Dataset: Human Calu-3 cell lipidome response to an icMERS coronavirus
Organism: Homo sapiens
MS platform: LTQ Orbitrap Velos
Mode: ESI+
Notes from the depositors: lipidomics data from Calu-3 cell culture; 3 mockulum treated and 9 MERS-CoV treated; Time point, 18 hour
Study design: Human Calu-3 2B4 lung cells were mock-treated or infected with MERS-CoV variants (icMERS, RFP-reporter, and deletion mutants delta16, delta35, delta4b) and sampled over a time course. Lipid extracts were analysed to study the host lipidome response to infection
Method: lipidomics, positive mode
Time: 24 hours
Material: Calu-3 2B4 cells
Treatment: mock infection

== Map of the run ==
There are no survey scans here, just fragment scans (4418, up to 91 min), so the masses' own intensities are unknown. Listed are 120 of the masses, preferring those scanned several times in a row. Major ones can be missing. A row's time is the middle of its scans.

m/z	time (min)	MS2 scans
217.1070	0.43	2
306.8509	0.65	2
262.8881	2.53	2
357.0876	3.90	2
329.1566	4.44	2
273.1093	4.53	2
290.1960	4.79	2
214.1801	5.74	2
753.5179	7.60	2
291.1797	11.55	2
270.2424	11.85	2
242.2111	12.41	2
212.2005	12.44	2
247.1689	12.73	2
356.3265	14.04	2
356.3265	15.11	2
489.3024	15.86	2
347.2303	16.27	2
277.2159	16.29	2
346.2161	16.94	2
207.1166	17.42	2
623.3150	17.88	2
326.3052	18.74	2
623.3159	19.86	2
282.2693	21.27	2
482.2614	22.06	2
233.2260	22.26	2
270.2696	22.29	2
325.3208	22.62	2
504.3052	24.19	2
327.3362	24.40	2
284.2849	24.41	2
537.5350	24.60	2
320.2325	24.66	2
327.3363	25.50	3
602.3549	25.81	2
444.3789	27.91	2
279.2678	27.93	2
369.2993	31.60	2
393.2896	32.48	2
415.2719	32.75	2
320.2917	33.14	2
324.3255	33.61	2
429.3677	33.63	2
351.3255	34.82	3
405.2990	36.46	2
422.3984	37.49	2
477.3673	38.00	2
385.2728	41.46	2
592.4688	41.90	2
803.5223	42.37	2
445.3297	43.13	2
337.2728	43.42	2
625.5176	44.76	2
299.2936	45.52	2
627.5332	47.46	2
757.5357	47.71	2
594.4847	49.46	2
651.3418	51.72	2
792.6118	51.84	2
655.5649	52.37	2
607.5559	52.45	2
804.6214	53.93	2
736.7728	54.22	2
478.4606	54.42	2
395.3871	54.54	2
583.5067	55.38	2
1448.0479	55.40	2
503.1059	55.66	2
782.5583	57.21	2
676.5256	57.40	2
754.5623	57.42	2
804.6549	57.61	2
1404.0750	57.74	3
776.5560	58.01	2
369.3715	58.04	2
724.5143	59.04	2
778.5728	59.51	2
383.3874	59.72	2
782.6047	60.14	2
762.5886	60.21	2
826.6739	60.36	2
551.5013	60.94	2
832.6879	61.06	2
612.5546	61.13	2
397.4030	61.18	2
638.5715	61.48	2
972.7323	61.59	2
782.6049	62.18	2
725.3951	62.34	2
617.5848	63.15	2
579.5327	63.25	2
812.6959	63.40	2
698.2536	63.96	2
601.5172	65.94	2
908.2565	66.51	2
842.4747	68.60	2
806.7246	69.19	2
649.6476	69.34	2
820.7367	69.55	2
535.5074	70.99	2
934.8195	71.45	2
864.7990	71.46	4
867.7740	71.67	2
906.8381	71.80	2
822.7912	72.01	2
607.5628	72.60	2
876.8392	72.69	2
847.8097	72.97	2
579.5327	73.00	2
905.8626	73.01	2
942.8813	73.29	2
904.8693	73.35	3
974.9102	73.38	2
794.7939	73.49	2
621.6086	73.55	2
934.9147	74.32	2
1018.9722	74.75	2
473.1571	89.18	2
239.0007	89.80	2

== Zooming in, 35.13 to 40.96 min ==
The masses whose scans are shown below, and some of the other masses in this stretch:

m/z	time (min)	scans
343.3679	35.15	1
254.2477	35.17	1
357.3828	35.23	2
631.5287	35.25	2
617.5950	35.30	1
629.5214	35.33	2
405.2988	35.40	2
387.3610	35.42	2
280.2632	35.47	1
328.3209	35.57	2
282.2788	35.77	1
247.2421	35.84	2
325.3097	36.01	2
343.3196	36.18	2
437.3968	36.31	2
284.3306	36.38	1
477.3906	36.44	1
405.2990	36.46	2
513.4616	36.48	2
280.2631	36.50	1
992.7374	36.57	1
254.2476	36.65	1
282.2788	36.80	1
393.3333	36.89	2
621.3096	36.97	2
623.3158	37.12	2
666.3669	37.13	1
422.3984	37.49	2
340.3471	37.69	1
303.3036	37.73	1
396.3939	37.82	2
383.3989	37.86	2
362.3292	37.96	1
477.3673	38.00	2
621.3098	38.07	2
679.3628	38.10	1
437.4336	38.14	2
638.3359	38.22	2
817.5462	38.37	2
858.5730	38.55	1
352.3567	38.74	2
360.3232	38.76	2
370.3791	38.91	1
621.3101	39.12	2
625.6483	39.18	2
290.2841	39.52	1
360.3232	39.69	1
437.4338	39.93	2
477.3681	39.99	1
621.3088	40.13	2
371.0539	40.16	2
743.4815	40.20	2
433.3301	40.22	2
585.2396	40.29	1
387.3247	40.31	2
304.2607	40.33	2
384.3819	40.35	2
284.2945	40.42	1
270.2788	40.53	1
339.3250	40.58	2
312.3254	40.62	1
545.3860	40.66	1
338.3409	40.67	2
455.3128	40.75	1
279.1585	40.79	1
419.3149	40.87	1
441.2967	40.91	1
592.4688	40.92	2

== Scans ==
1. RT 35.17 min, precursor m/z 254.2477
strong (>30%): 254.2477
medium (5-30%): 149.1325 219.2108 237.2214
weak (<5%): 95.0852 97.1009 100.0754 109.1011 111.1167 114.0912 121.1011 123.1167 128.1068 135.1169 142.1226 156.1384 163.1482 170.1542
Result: Likely formula C16H31NO ([M+H]+, ion C16H32NO+). Confidence 0.91. Likely class: Fatty Acyls.
Peaks: 95.0852 C7H11+ | 97.1009 C7H13+ | 100.0754 C5H10NO+ | 109.1011 C8H13+ | 111.1167 C8H15+ | 114.0912 C6H12NO+ | 121.1011 C9H13+ | 123.1167 C9H15+ | 128.1068 C7H14NO+ | 135.1169 C10H15+ | 142.1226 C8H16NO+ | 156.1384 C9H18NO+ loss of C7H14 | 170.1542 C10H20NO+ loss of C6H12 | 219.2108 C16H27+ loss of H2O + NH3 | 237.2214 C16H29O+ loss of NH3 | 254.2477 precursor

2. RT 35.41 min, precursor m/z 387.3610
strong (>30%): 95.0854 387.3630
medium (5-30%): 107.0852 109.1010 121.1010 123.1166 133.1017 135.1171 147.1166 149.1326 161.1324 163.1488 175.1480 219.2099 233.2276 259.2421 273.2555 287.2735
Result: The ion is C27H47O+. Confidence 1.00. Likely class: Steroids and steroid derivatives.
Peaks: 95.0854 C7H11+ | 107.0852 C8H11+ | 109.1010 C8H13+ | 121.1010 C9H13+ | 123.1166 C9H15+ | 133.1017 C10H13+ | 135.1171 C10H15+ | 147.1166 C11H15+ | 149.1326 C11H17+ | 161.1324 C12H17+ | 163.1488 C12H19+ | 175.1480 C13H19+ | 219.2099 C16H27+ | 259.2421 C19H31+ | 287.2735 C21H35+ | 387.3630 precursor

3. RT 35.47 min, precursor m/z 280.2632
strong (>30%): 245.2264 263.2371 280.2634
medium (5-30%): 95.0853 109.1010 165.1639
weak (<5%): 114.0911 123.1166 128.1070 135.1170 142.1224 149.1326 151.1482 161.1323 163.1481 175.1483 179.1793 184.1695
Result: The ion is C18H34NO+. Confidence 1.00. Likely class: Fatty Acyls.
Peaks: 95.0853 C7H11+ | 109.1010 C8H13+ | 114.0911 C6H12NO+ | 123.1166 C9H15+ | 128.1070 C7H14NO+ | 135.1170 C10H15+ | 142.1224 C8H16NO+ | 149.1326 C11H17+ | 151.1482 C11H19+ | 163.1481 C12H19+ | 165.1639 C12H21+ | 179.1793 C13H23+ | 184.1695 C11H22NO+ loss of C7H12 | 245.2264 C18H29+ loss of H2O + NH3 | 263.2371 C18H31O+ loss of NH3 | 280.2634 precursor

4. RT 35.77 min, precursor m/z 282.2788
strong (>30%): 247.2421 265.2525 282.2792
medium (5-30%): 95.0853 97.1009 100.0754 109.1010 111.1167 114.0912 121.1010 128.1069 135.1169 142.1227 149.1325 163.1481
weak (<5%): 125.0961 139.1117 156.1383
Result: FA 18:1 amide, C18H35NO, [M+H]+ (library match). The chain is known only by its carbons and double bonds. Class: fatty acid amide.
Peaks: 95.0853 C7H11+ | 97.1009 C7H13+ | 100.0754 C5H10NO+ | 109.1010 C8H13+ | 111.1167 C8H15+ | 114.0912 C6H12NO+ | 121.1010 C9H13+ | 125.0961 C8H13O+ | 128.1069 C7H14NO+ | 135.1169 C10H15+ | 139.1117 C9H15O+ | 142.1227 C8H16NO+ | 149.1325 C11H17+ | 156.1383 C9H18NO+ | 247.2421 C18H31+ loss of H2O + NH3 | 265.2525 C18H33O+ loss of NH3 | 282.2792 precursor

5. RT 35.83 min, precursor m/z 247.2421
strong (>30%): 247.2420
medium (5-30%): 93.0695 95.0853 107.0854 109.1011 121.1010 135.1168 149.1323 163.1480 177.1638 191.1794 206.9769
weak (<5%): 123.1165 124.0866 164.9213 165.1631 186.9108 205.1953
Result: The ion is C18H31+. Confidence 1.00.
Peaks: 93.0695 C7H9+ | 95.0853 C7H11+ | 107.0854 C8H11+ | 109.1011 C8H13+ | 121.1010 C9H13+ | 123.1165 C9H15+ | 135.1168 C10H15+ | 149.1323 C11H17+ loss of C7H14 | 163.1480 C12H19+ loss of C6H12 | 165.1631 C12H21+ loss of C6H10 | 177.1638 C13H21+ loss of C5H10 | 191.1794 C14H23+ loss of C4H8 | 205.1953 C15H25+ loss of C3H6 | 247.2420 precursor

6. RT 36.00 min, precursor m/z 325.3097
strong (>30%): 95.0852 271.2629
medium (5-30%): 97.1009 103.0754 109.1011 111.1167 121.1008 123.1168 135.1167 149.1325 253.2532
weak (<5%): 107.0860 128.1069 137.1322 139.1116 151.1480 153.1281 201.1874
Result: The ion is C21H41O2+. Confidence 0.94.
Peaks: 95.0852 C7H11+ | 97.1009 C7H13+ | 103.0754 C5H11O2+ | 109.1011 C8H13+ | 111.1167 C8H15+ | 121.1008 C9H13+ | 123.1168 C9H15+ | 135.1167 C10H15+ | 137.1322 C10H17+ | 139.1116 C9H15O+ | 149.1325 C11H17+ | 151.1480 C11H19+ | 153.1281 C10H17O+ | 253.2532 C17H33O+ loss of C4H8O | 271.2629 C17H35O2+ loss of C4H6
Ranked candidates: cyclobutyl heptadecanoate, CCCCCCCCCCCCCCCCC(=O)OC1CCC1 as [M+H]+ (18%) | CCCCCCCCCCCCCCCCC(=O)OC(C)C(C)O as [M+H-H2O]+ (3%) | not listed (79%)

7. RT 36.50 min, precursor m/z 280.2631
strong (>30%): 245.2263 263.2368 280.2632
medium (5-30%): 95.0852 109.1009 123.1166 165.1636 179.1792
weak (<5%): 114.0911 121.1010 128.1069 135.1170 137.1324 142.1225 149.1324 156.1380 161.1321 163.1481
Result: The ion is C18H34NO+. Confidence 1.00.
Peaks: 95.0852 C7H11+ | 109.1009 C8H13+ | 114.0911 C6H12NO+ | 121.1010 C9H13+ | 123.1166 C9H15+ | 128.1069 C7H14NO+ | 135.1170 C10H15+ | 137.1324 C10H17+ | 142.1225 C8H16NO+ | 149.1324 C11H17+ | 156.1380 C9H18NO+ | 163.1481 C12H19+ | 165.1636 C12H21+ | 179.1792 C13H23+ | 245.2263 C18H29+ loss of H2O + NH3 | 263.2368 C18H31O+ loss of NH3 | 280.2632 precursor

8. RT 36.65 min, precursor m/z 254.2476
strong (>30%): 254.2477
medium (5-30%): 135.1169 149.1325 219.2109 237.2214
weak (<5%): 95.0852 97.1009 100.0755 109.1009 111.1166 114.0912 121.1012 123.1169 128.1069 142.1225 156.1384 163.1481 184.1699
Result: Likely formula C16H31NO ([M+H]+, ion C16H32NO+). Confidence 0.91. Likely class: Fatty Acyls.
Peaks: 95.0852 C7H11+ | 97.1009 C7H13+ | 100.0755 C5H10NO+ | 109.1009 C8H13+ | 111.1166 C8H15+ | 114.0912 C6H12NO+ | 121.1012 C9H13+ | 123.1169 C9H15+ | 128.1069 C7H14NO+ | 135.1169 C10H15+ | 142.1225 C8H16NO+ | 156.1384 C9H18NO+ loss of C7H14 | 184.1699 C11H22NO+ loss of C5H10 | 219.2109 C16H27+ loss of H2O + NH3 | 237.2214 C16H29O+ loss of NH3 | 254.2477 precursor

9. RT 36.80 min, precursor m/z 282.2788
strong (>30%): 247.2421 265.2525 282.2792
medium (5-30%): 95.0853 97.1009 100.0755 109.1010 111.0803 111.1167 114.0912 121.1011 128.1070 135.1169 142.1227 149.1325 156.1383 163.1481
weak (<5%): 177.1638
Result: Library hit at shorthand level: FA 18:1 amide | C18H35NO | [M+H]+. (fatty acid amide).
Peaks: 95.0853 C7H11+ | 97.1009 C7H13+ | 100.0755 C5H10NO+ | 109.1010 C8H13+ | 111.0803 C7H11O+ | 111.1167 C8H15+ | 114.0912 C6H12NO+ | 121.1011 C9H13+ | 128.1070 C7H14NO+ | 135.1169 C10H15+ | 142.1227 C8H16NO+ | 149.1325 C11H17+ | 156.1383 C9H18NO+ | 247.2421 C18H31+ loss of H2O + NH3 | 265.2525 C18H33O+ loss of NH3 | 282.2792 precursor

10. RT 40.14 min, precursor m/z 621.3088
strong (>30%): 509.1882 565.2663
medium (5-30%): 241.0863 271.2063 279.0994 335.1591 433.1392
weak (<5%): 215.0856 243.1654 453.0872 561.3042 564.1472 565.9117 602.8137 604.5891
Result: The ion is C33H51O7P2+. This scan alone may not settle the call.

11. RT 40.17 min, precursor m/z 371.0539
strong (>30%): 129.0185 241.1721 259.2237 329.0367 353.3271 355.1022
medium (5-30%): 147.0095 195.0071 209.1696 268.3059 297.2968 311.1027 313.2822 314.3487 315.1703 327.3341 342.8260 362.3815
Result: Likely metal adduct ion. This scan alone may not settle the call. Confidence 0.76.

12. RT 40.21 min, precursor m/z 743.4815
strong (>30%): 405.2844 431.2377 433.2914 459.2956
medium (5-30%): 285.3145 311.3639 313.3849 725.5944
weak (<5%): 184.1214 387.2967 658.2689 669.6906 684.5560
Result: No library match. Formula candidates: C42H67N2O9+ 0.12.

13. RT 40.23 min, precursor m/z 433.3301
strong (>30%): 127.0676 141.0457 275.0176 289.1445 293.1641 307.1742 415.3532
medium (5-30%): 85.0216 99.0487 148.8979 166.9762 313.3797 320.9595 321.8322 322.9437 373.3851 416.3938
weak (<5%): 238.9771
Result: Ion formula probably C27H45O4+. This scan alone may not settle the call. Much of the strong signal is not assigned to this ion.

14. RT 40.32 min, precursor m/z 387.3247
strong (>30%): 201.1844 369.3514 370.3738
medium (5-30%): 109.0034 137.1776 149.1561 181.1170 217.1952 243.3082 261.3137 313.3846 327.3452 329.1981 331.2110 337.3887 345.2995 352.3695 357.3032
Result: Ion formula probably C26H43O2+. Much of the strong signal is not assigned to this ion.

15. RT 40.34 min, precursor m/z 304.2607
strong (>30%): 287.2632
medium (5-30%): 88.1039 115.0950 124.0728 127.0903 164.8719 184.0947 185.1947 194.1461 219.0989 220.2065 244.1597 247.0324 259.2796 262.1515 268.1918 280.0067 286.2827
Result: The ion is C18H35NNaO+. Another ion of the same compound would help confirm this. Much of the strong signal is not assigned to this ion.

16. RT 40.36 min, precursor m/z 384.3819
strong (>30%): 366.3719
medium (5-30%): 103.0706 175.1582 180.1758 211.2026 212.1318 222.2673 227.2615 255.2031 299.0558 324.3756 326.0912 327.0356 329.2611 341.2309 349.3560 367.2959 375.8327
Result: Ion formula probably C24H50NO2+. Confidence 0.80.
Peaks: 366.3719 C24H48NO+ loss of H2O

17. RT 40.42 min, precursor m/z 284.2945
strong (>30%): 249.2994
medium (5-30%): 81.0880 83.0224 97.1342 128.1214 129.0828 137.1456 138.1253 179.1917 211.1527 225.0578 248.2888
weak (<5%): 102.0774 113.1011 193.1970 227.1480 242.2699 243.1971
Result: Ion formula probably C18H38NO+. Much of the strong signal is not assigned to this ion.

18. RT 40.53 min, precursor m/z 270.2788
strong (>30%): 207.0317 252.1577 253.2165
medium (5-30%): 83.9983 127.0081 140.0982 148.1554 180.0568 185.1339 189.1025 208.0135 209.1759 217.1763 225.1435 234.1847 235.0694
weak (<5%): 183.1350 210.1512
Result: Ion formula probably C17H36NO+. This scan alone may not settle the call. Much of the strong signal is not assigned to this ion.

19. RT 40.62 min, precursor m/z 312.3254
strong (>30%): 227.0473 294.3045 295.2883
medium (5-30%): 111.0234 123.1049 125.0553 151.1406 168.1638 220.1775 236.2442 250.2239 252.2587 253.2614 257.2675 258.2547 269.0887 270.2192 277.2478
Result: Ion formula probably C20H42NO+. Much of the strong signal is not assigned to this ion.

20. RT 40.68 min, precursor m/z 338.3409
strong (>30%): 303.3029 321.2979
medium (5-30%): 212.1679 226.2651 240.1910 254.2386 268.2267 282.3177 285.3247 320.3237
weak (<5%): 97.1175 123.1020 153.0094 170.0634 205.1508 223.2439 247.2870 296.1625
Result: The ion is C22H44NO+. This scan alone may not settle the call. Much of the strong signal is not assigned to this ion.

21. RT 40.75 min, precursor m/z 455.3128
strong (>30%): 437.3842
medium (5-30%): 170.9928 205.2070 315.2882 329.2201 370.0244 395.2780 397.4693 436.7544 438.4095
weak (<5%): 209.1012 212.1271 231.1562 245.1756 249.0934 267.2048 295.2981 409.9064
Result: Ion formula probably C27H44NaO4+. This scan alone may not settle the call. Much of the strong signal is not assigned to this ion.

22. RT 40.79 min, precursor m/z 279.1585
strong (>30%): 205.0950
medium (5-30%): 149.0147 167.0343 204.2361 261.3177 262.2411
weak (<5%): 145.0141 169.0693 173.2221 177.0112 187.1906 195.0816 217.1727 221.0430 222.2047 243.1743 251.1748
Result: The ion is C16H23O4+. This scan alone may not settle the call. Much of the strong signal is not assigned to this ion.

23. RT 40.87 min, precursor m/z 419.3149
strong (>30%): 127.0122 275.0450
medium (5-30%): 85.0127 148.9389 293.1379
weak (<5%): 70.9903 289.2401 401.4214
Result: Ion formula probably C26H43O4+. This scan alone may not settle the call. Much of the strong signal is not assigned to this ion.

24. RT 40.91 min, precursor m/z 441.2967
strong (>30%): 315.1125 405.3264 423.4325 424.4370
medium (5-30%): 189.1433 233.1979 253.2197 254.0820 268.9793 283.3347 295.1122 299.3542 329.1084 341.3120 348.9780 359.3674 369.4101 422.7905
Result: Ion formula probably C26H42NaO4+. This scan alone may not settle the call. Much of the strong signal is not assigned to this ion.

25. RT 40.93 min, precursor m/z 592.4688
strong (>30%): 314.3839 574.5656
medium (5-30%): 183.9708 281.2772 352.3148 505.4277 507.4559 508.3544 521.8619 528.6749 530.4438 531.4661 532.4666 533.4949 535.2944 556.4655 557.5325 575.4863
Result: The ion is C32H67NO6P+. This scan alone may not settle the call. Much of the strong signal is not assigned to this ion.

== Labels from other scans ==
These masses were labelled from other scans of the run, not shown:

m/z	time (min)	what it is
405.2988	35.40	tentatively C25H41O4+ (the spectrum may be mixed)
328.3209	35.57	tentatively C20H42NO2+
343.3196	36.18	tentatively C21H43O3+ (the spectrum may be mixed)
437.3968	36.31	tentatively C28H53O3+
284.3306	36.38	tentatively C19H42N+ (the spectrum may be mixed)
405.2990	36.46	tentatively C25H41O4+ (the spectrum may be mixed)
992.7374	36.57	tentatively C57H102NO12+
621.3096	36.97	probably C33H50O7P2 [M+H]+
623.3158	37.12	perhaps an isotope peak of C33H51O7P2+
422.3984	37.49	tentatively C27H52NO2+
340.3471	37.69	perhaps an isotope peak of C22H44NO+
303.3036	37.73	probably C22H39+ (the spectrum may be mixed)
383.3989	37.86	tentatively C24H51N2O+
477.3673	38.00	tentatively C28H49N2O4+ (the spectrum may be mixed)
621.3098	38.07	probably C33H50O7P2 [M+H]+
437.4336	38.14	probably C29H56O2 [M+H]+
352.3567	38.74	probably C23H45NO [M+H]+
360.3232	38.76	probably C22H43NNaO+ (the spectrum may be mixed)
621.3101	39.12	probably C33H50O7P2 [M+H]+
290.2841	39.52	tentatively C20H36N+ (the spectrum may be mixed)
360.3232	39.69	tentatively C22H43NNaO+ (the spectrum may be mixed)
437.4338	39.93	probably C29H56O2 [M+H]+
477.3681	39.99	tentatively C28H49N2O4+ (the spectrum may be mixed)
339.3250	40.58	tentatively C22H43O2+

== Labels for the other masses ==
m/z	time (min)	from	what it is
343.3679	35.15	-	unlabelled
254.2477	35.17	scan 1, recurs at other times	probably C16H31NO [M+H]+ (perhaps background, or a peak's tail)
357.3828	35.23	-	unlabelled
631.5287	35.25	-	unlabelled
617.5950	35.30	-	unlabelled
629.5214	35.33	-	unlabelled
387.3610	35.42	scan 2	C27H47O+
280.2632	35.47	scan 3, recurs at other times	C18H34NO+ (perhaps background, or a peak's tail)
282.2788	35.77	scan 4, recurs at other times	putatively FA 18:1 amide, C18H35NO [M+H]+, usually a lab contaminant (perhaps background, or a peak's tail)
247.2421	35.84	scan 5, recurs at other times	C18H31+ (perhaps background, or a peak's tail)
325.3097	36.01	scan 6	C21H41O2+
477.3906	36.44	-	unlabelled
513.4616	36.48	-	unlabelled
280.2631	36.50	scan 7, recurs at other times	C18H34NO+ (perhaps background, or a peak's tail)
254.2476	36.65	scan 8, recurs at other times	probably C16H31NO [M+H]+ (perhaps background, or a peak's tail)
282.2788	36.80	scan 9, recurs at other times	putatively FA 18:1 amide, C18H35NO [M+H]+, usually a lab contaminant (perhaps background, or a peak's tail)
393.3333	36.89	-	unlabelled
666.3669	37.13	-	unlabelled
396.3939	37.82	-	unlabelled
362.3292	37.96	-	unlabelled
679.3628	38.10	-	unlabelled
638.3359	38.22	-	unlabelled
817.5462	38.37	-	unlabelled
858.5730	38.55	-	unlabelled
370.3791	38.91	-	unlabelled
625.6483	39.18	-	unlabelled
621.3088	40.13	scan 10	probably C33H51O7P2+
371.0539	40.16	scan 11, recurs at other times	probably a metal adduct ion (perhaps background, or a peak's tail)
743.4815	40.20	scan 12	unlabelled
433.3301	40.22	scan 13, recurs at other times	tentatively C27H45O4+ (the spectrum may be mixed) (perhaps background, or a peak's tail)
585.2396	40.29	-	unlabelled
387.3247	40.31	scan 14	tentatively C26H43O2+ (the spectrum may be mixed)
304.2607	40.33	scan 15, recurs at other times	probably C18H35NNaO+ (the spectrum may be mixed) (perhaps background, or a peak's tail)
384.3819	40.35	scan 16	tentatively C24H50NO2+
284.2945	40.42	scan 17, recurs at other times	tentatively C18H38NO+ (the spectrum may be mixed) (perhaps background, or a peak's tail)
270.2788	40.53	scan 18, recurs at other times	tentatively C17H36NO+ (the spectrum may be mixed) (perhaps background, or a peak's tail)
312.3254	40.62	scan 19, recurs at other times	tentatively C20H42NO+ (the spectrum may be mixed) (perhaps background, or a peak's tail)
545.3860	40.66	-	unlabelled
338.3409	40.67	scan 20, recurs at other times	probably C22H44NO+ (the spectrum may be mixed) (perhaps background, or a peak's tail)
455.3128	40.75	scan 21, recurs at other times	tentatively C27H44NaO4+ (the spectrum may be mixed) (perhaps background, or a peak's tail)
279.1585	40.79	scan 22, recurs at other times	probably C16H23O4+ (the spectrum may be mixed) (perhaps background, or a peak's tail)
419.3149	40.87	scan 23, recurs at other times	tentatively C26H43O4+ (the spectrum may be mixed) (perhaps background, or a peak's tail)
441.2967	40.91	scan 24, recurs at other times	tentatively C26H42NaO4+ (the spectrum may be mixed) (perhaps background, or a peak's tail)
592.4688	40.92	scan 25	probably C32H67NO6P+ (the spectrum may be mixed)